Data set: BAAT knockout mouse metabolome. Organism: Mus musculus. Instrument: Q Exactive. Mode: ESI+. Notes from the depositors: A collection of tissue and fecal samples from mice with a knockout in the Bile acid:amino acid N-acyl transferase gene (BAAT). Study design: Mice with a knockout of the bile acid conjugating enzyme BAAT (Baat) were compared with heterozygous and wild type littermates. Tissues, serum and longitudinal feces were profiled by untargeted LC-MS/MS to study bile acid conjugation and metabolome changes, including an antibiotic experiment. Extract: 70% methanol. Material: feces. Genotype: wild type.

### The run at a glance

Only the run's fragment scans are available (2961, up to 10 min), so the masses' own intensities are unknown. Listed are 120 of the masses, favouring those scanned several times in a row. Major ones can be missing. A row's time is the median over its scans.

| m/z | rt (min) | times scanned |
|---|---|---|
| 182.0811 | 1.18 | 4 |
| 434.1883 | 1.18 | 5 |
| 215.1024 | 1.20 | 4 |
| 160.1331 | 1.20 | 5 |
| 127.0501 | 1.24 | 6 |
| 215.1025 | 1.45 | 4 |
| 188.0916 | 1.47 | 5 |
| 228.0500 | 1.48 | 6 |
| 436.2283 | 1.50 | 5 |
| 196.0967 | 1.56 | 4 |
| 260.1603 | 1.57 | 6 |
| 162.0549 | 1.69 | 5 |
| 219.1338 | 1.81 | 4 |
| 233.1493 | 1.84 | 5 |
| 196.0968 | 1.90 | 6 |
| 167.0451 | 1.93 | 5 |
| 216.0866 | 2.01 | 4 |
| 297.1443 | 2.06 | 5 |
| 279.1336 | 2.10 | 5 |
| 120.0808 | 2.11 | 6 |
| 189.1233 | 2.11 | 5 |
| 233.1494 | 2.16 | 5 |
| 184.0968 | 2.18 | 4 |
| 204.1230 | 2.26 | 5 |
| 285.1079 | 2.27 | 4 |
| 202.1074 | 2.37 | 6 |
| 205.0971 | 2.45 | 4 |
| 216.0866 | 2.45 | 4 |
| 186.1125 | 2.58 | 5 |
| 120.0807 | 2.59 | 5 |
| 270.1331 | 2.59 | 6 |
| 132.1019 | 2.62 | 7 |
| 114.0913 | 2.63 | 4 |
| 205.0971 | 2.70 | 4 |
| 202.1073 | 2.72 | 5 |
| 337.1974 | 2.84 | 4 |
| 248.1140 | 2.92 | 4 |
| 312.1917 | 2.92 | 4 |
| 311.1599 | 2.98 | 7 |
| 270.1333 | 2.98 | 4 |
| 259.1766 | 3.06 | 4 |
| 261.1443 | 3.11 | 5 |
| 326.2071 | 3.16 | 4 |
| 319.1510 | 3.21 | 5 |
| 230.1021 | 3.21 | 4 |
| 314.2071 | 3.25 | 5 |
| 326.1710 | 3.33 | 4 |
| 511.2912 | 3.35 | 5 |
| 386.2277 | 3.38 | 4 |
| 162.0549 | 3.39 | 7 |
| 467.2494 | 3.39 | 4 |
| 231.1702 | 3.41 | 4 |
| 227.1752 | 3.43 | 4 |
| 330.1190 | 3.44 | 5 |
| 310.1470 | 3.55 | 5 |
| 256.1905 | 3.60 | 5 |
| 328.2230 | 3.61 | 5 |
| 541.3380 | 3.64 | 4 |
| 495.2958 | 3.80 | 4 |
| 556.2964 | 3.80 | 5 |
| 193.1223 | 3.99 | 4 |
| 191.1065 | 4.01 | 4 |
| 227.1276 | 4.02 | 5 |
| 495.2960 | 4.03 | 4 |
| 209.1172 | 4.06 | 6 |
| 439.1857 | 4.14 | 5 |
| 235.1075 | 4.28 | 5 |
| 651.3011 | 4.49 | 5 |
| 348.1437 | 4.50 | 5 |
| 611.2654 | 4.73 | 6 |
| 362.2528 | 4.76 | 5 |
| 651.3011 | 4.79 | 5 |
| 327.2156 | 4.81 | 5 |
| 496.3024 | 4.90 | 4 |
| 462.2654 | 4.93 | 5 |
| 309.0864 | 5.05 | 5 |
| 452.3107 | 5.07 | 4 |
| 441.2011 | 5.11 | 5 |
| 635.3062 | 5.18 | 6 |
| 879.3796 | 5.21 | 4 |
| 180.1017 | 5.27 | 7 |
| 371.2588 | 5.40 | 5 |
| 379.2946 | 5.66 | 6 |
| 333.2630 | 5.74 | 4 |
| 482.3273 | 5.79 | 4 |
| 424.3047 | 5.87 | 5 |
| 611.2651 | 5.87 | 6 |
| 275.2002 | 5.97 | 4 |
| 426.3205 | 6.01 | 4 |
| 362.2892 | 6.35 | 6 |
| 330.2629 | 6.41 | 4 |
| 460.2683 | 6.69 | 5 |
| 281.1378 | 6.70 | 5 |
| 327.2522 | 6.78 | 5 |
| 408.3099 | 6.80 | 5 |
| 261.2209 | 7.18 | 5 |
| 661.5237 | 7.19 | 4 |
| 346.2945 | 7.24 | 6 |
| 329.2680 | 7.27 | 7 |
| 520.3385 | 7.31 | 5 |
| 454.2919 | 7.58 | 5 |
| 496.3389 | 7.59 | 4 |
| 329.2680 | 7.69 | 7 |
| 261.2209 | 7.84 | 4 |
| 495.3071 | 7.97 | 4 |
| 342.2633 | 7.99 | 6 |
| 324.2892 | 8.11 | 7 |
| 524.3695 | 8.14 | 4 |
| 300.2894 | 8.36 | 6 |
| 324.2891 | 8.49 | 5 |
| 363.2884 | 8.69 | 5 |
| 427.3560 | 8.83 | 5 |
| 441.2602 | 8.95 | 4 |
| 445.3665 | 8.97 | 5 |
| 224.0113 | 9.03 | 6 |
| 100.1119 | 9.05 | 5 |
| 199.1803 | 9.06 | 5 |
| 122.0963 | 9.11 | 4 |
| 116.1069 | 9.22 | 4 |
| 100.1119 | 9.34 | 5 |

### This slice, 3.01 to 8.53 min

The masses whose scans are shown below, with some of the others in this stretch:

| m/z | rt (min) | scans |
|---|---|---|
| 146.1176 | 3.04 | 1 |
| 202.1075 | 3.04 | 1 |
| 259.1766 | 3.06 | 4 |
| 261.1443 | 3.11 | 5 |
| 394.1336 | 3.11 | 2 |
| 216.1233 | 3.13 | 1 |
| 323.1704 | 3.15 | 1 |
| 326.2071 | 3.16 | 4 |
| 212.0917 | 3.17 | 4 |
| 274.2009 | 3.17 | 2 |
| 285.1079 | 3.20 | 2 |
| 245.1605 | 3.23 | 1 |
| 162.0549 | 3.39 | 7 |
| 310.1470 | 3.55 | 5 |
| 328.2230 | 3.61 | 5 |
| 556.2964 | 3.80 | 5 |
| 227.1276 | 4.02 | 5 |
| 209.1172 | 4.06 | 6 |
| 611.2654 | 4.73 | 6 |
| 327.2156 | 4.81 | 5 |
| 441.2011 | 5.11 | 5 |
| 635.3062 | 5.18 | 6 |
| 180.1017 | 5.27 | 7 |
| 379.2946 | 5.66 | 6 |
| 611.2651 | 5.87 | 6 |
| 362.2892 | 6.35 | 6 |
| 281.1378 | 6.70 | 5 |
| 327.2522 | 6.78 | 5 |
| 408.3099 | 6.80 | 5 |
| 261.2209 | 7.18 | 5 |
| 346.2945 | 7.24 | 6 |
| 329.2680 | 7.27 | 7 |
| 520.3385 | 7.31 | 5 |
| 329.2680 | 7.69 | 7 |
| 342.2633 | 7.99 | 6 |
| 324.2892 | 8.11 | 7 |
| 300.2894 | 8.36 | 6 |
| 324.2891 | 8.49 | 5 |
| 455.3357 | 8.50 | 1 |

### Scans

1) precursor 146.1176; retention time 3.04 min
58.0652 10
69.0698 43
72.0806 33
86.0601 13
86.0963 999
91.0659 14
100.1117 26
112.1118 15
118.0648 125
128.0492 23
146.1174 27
Ion formula C7H16NO2+; adduct and structure open. Likely class: Carboxylic acids and derivatives.
Assigned peaks: 69.0698: C5H9+ | 86.0963: C5H12N+ | 146.1174: precursor

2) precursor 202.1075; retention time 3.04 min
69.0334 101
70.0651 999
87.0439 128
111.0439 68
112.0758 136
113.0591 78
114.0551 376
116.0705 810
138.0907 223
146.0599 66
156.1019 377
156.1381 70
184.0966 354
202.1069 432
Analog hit: 3-hydroxypentanoyl proline | CCC(O)CC(=O)N1CCCC1C(=O)O | [M+H]+ | delta -14.0157 | -CH2. Formula C9H15NO4, [M+H]+. Probably one CH2 fewer (demethylated form or lower homolog); the site is not known. The formula is firmer than the structure.
Assigned peaks: 69.0334: C4H5O+ | 70.0651: C4H8N+ | 87.0439: C4H7O2+ | 112.0758: C6H10NO+ | 114.0551: C5H8NO2+ | 116.0705: C5H10NO2+ | 138.0907: C8H12NO+ | 156.1019: C8H14NO2+ | 184.0966: C9H14NO3+ | 202.1069: precursor

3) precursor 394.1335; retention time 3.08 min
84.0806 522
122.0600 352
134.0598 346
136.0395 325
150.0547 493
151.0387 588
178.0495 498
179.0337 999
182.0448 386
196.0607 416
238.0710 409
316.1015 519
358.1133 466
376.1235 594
Ion formula C15H24NO11+; adduct and structure open.
Assigned peaks: 84.0806: C5H10N+ | 122.0600: C7H8NO+ | 134.0598: C8H8NO+ | 136.0395: C7H6NO2+ | 150.0547: C8H8NO2+ | 151.0387: C8H7O3+ | 178.0495: C9H8NO3+ | 179.0337: C9H7O4+ | 182.0448: C8H8NO4+ | 196.0607: C9H10NO4+ | 316.1015: C13H18NO8+ | 358.1133: C15H20NO9+ | 376.1235: C15H22NO10+

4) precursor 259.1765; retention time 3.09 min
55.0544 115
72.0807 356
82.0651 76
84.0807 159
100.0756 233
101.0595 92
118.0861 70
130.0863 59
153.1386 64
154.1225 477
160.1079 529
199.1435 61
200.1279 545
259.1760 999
Ion C11H23N4O3+, likely [M+H]+ of C11H22N4O3; structure open. Likely class: Carboxylic acids and derivatives.
Chance of each structure for C11H22N4O3 [M+H]+: CC(C)C(NC(=O)CCCCNC(=N)N)C(=O)O (in silico) (0.18) | 5-[5-(diaminomethylideneamino)pentanoylamino]pentanoic acid, NC(N)=NCCCCC(=O)NCCCCC(=O)O (0.04) | something else (0.78)
Assigned peaks: 55.0544: C4H7+ | 72.0807: C4H10N+ | 82.0651: C5H8N+ | 84.0807: C5H10N+ | 100.0756: C5H10NO+ | 101.0595: C5H9O2+ | 118.0861: C5H12NO2+ | 130.0863: C6H12NO2+ | 153.1386: C9H17N2+ | 154.1225: C9H16NO+ | 160.1079: C6H14N3O2+ | 199.1435: C10H19N2O2+ | 200.1279: C10H18NO3+ | 259.1760: precursor

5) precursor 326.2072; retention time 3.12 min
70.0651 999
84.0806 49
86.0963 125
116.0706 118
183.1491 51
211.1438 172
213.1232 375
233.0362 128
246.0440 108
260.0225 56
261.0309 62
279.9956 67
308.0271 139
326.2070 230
Ion formula C16H28N3O4+; adduct and structure open. Likely class: Polypeptides.
Assigned peaks: 70.0651: C4H8N+ | 84.0806: C5H10N+ | 86.0963: C5H12N+ | 116.0706: C5H10NO2+ | 183.1491: C10H19N2O+ | 211.1438: C11H19N2O2+ | 213.1232: C10H17N2O3+ | 326.2070: precursor

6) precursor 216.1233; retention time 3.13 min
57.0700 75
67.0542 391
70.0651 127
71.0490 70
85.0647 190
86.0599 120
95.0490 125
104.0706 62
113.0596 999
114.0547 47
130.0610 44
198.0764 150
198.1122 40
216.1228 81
Ion C10H18NO4+, likely [M+H]+ of C10H17NO4; structure open.
Chance of each structure for C10H17NO4 [M+H]+: Fuscoatramide, CC(=CC(=O)NCCCC(=O)O)CCO (0.27) | something else (0.73)
Assigned peaks: 57.0700: C4H9+ | 67.0542: C5H7+ | 70.0651: C4H8N+ | 71.0490: C4H7O+ | 85.0647: C5H9O+ | 86.0599: C4H8NO+ | 95.0490: C6H7O+ | 104.0706: C4H10NO2+ | 113.0596: C6H9O2+ | 114.0547: C5H8NO2+ | 198.1122: C10H16NO3+ | 216.1228: precursor

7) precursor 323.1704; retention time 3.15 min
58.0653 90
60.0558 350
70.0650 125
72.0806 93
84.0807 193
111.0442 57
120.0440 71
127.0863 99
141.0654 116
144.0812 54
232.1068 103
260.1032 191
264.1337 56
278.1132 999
Ion formula C15H23N4O4+; adduct and structure open.
Assigned peaks: 58.0653: C3H8N+ | 70.0650: C4H8N+ | 72.0806: C4H10N+ | 84.0807: C5H10N+ | 111.0442: C6H7O2+ | 120.0440: C7H6NO+ | 127.0863: C6H11N2O+ | 141.0654: C6H9N2O2+ | 144.0812: C10H10N+ | 232.1068: C12H14N3O2+ | 260.1032: C13H14N3O3+ | 264.1337: C13H18N3O3+ | 278.1132: C13H16N3O4+

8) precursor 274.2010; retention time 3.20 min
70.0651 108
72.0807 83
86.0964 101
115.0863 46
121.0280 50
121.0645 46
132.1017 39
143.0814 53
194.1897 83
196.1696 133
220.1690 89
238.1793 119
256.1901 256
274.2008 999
Ion C14H28NO4+, likely [M+H]+ of C14H27NO4; structure open.
Assigned peaks: 70.0651: C4H8N+ | 72.0807: C4H10N+ | 86.0964: C5H12N+ | 121.0280: C7H5O2+ | 121.0645: C8H9O+ | 132.1017: C6H14NO2+ | 194.1897: C13H24N+ | 196.1696: C12H22NO+ | 220.1690: C14H22NO+ | 238.1793: C14H24NO2+ | 256.1901: C14H26NO3+ | 274.2008: precursor

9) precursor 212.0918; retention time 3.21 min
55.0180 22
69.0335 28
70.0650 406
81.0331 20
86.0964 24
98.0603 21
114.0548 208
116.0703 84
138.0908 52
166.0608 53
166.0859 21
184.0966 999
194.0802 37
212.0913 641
Ion formula C10H14NO4+; adduct and structure open. Likely class: Carboxylic acids and derivatives.
Assigned peaks: 70.0650: C4H8N+ | 114.0548: C5H8NO2+ | 116.0703: C5H10NO2+ | 138.0908: C8H12NO+ | 184.0966: C9H14NO3+ | 212.0913: precursor

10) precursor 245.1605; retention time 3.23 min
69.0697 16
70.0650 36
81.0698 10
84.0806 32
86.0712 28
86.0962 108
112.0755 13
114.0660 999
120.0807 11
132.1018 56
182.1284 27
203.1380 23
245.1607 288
Ion C10H21N4O3+, likely [M+H]+ of C10H20N4O3; structure open. Likely class: Carboxylic acids and derivatives.
Chance of each structure for C10H20N4O3 [M+H]+: CCC(C)C(NC(=O)CN(C)C(=N)N)C(=O)O (0.11) | CC(C)CC(NC(=O)CN(C)C(=N)N)C(=O)O (0.10) | something else (0.79)
Assigned peaks: 86.0962: C5H12N+ | 114.0660: C4H8N3O+ | 132.1018: C6H14NO2+ | 245.1607: precursor

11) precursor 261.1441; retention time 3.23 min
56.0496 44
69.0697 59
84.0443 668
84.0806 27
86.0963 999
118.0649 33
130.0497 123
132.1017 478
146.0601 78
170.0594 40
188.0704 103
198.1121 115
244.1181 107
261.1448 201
Neutral formula C11H20N2O5 ([M+H]+); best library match gamma-Glutamylleucine, SMILES CC(C)CC(NC(=O)CCC(N)C(=O)O)C(=O)O. Stereochemistry is not determined. (Organic acids and derivatives / Carboxylic acids and derivatives).
Assigned peaks: 56.0496: C3H6N+ | 84.0443: C4H6NO+ | 86.0963: C5H12N+ | 130.0497: C5H8NO3+ | 132.1017: C6H14NO2+ | 198.1121: C10H16NO3+ | 244.1181: C11H18NO5+ | 261.1448: precursor

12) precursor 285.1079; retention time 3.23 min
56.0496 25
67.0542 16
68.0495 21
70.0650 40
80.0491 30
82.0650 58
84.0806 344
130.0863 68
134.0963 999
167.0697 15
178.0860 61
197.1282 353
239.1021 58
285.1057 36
Best formula C12H16N2O6 as [M+H]+; not identified further.
Assigned peaks: 82.0650: C5H8N+ | 84.0806: C5H10N+ | 130.0863: C6H12NO2+ | 134.0963: C9H12N+ | 178.0860: C10H12NO2+ | 197.1282: C10H17N2O2+ | 239.1021: C11H15N2O4+ | 285.1057: precursor

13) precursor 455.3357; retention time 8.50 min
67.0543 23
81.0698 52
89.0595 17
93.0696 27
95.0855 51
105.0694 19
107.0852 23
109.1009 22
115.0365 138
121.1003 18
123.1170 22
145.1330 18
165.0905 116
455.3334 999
Tentative composition C24H48NaO6+. This scan alone may not settle the call.
Assigned peaks: 67.0543: C5H7+ | 81.0698: C6H9+ | 93.0696: C7H9+ | 95.0855: C7H11+ | 105.0694: C8H9+ | 107.0852: C8H11+ | 109.1009: C8H13+ | 115.0365: C3H8NaO3+ | 123.1170: C9H15+ | 165.0905: C10H13O2+ | 455.3334: precursor

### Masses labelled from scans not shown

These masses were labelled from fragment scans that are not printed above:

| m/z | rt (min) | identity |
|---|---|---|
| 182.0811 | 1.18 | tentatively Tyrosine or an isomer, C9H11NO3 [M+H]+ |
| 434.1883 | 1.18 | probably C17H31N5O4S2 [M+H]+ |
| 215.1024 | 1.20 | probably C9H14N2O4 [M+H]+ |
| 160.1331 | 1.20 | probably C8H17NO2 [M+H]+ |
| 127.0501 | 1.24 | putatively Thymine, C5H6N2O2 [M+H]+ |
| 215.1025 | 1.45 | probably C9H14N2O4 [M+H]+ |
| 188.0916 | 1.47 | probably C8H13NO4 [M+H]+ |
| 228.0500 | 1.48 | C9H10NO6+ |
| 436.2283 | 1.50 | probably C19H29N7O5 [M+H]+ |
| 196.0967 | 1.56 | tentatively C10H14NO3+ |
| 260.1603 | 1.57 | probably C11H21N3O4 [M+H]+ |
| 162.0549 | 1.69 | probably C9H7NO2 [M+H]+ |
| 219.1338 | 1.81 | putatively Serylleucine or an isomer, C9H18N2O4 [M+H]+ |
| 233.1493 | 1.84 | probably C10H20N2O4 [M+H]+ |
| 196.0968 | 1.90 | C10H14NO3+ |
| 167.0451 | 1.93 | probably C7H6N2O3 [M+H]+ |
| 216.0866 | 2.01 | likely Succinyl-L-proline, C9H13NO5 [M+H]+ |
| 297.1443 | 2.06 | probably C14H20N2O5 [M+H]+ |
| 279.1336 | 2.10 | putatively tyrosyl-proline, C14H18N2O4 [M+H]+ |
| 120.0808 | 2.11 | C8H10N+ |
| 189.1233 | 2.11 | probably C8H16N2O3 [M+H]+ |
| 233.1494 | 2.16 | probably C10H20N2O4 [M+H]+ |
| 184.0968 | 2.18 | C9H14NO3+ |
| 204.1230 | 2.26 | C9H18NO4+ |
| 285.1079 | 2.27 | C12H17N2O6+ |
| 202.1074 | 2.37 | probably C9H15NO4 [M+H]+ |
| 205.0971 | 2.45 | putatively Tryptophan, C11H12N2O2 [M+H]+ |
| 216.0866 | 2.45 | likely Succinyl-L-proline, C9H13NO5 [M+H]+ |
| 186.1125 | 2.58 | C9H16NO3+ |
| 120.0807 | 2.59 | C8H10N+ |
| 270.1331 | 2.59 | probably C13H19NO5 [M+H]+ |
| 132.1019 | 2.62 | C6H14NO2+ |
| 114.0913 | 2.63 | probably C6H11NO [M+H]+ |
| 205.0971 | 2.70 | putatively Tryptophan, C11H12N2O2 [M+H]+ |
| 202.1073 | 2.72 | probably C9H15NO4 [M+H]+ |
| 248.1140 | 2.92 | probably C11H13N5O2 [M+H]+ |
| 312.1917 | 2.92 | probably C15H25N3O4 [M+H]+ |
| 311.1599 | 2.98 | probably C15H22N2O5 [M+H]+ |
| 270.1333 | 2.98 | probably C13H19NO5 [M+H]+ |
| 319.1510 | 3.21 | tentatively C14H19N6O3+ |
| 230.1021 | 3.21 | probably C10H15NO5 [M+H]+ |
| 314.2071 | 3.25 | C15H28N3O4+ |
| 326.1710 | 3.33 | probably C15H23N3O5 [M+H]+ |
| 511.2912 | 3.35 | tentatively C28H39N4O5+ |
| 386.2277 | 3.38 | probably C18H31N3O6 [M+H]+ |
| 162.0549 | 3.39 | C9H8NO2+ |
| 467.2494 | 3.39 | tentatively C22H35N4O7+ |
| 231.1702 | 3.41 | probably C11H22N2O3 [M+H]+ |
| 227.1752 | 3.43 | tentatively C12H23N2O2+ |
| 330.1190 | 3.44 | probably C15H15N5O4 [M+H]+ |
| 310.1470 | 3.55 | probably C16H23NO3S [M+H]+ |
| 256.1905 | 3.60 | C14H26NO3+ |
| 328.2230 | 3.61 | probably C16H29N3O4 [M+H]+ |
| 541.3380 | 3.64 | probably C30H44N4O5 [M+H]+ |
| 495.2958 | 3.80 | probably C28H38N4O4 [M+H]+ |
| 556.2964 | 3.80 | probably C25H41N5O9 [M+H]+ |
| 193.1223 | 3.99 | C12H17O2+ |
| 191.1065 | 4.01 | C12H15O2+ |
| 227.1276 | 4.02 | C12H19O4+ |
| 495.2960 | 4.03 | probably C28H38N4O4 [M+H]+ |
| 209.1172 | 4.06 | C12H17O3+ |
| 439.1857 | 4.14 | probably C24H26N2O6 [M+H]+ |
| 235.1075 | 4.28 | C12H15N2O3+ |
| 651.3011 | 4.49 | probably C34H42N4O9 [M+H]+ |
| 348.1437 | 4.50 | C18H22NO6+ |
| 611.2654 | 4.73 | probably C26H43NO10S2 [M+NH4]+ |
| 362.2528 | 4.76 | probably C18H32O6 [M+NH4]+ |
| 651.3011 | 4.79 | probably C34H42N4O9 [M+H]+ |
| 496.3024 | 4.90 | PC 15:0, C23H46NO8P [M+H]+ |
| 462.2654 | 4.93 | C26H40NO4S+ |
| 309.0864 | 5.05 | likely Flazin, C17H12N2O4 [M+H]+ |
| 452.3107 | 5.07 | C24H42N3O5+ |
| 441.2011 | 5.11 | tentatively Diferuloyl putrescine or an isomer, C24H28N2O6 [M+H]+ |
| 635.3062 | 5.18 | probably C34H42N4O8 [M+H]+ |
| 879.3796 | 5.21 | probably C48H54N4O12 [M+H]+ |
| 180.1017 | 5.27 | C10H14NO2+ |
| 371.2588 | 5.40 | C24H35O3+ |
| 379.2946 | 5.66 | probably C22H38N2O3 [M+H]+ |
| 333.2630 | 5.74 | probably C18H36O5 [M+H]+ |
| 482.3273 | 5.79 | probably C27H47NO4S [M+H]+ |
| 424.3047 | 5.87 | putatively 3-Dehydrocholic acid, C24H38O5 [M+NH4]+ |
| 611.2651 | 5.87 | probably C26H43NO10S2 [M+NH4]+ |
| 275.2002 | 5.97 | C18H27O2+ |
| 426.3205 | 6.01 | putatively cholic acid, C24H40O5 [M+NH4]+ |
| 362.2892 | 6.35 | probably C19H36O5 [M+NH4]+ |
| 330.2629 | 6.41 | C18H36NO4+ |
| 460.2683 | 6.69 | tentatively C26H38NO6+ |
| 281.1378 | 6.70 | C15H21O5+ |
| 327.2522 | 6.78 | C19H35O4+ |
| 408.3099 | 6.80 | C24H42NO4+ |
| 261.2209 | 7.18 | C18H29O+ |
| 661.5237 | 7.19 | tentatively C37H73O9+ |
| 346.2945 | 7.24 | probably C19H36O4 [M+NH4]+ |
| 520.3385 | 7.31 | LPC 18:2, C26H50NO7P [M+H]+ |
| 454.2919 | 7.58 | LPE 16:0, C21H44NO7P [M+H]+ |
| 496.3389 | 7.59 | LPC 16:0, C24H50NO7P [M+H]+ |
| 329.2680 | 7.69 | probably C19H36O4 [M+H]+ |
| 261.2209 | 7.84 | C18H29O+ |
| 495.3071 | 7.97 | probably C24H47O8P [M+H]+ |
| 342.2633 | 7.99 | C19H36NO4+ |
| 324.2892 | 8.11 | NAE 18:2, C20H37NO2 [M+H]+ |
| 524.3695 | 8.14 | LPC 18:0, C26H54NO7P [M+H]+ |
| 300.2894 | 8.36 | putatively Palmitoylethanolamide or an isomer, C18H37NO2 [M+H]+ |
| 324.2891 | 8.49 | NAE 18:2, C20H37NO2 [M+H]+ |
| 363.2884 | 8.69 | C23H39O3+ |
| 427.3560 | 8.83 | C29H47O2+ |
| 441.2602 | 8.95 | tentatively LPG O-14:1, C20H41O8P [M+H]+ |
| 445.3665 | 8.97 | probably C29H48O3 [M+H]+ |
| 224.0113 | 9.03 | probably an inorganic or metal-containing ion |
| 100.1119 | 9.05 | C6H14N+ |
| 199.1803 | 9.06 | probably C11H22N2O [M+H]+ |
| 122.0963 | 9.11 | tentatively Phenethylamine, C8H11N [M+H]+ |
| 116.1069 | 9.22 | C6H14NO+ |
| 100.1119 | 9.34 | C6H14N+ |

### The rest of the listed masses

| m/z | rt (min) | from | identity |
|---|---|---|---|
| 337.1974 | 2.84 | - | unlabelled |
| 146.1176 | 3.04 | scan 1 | C7H16NO2+ |
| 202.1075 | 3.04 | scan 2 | probably C9H15NO4 [M+H]+ |
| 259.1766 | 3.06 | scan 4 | probably C11H22N4O3 [M+H]+ |
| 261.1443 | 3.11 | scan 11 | putatively gamma-Glutamylleucine or an isomer, C11H20N2O5 [M+H]+ |
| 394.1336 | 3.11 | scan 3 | C15H24NO11+ |
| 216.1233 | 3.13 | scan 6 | probably C10H17NO4 [M+H]+ |
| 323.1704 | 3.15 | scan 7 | C15H23N4O4+ |
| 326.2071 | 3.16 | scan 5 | C16H28N3O4+ |
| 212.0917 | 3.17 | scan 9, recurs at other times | C10H14NO4+ (perhaps background, or a peak's tail) |
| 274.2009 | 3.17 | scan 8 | probably C14H27NO4 [M+H]+ |
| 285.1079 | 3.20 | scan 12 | probably C12H16N2O6 [M+H]+ |
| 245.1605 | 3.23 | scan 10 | probably C10H20N4O3 [M+H]+ |
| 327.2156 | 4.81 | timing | probably [M+H-H2O]+ of the molecule that gives 362.2528 (C18H32O6) |
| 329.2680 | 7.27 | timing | probably [M+H]+ of the molecule that gives 346.2945 (C19H36O4) |
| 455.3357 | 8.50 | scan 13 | tentatively C24H48NaO6+ |

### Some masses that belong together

- At 4.76 min, 2 masses probably come from one molecule, C18H32O6: 362.2528 [M+NH4]+ and 327.2156 [M+H-H2O]+.
- At 7.24 min, 2 masses probably come from one molecule, C19H36O4: 346.2945 [M+NH4]+ and 329.2680 [M+H]+.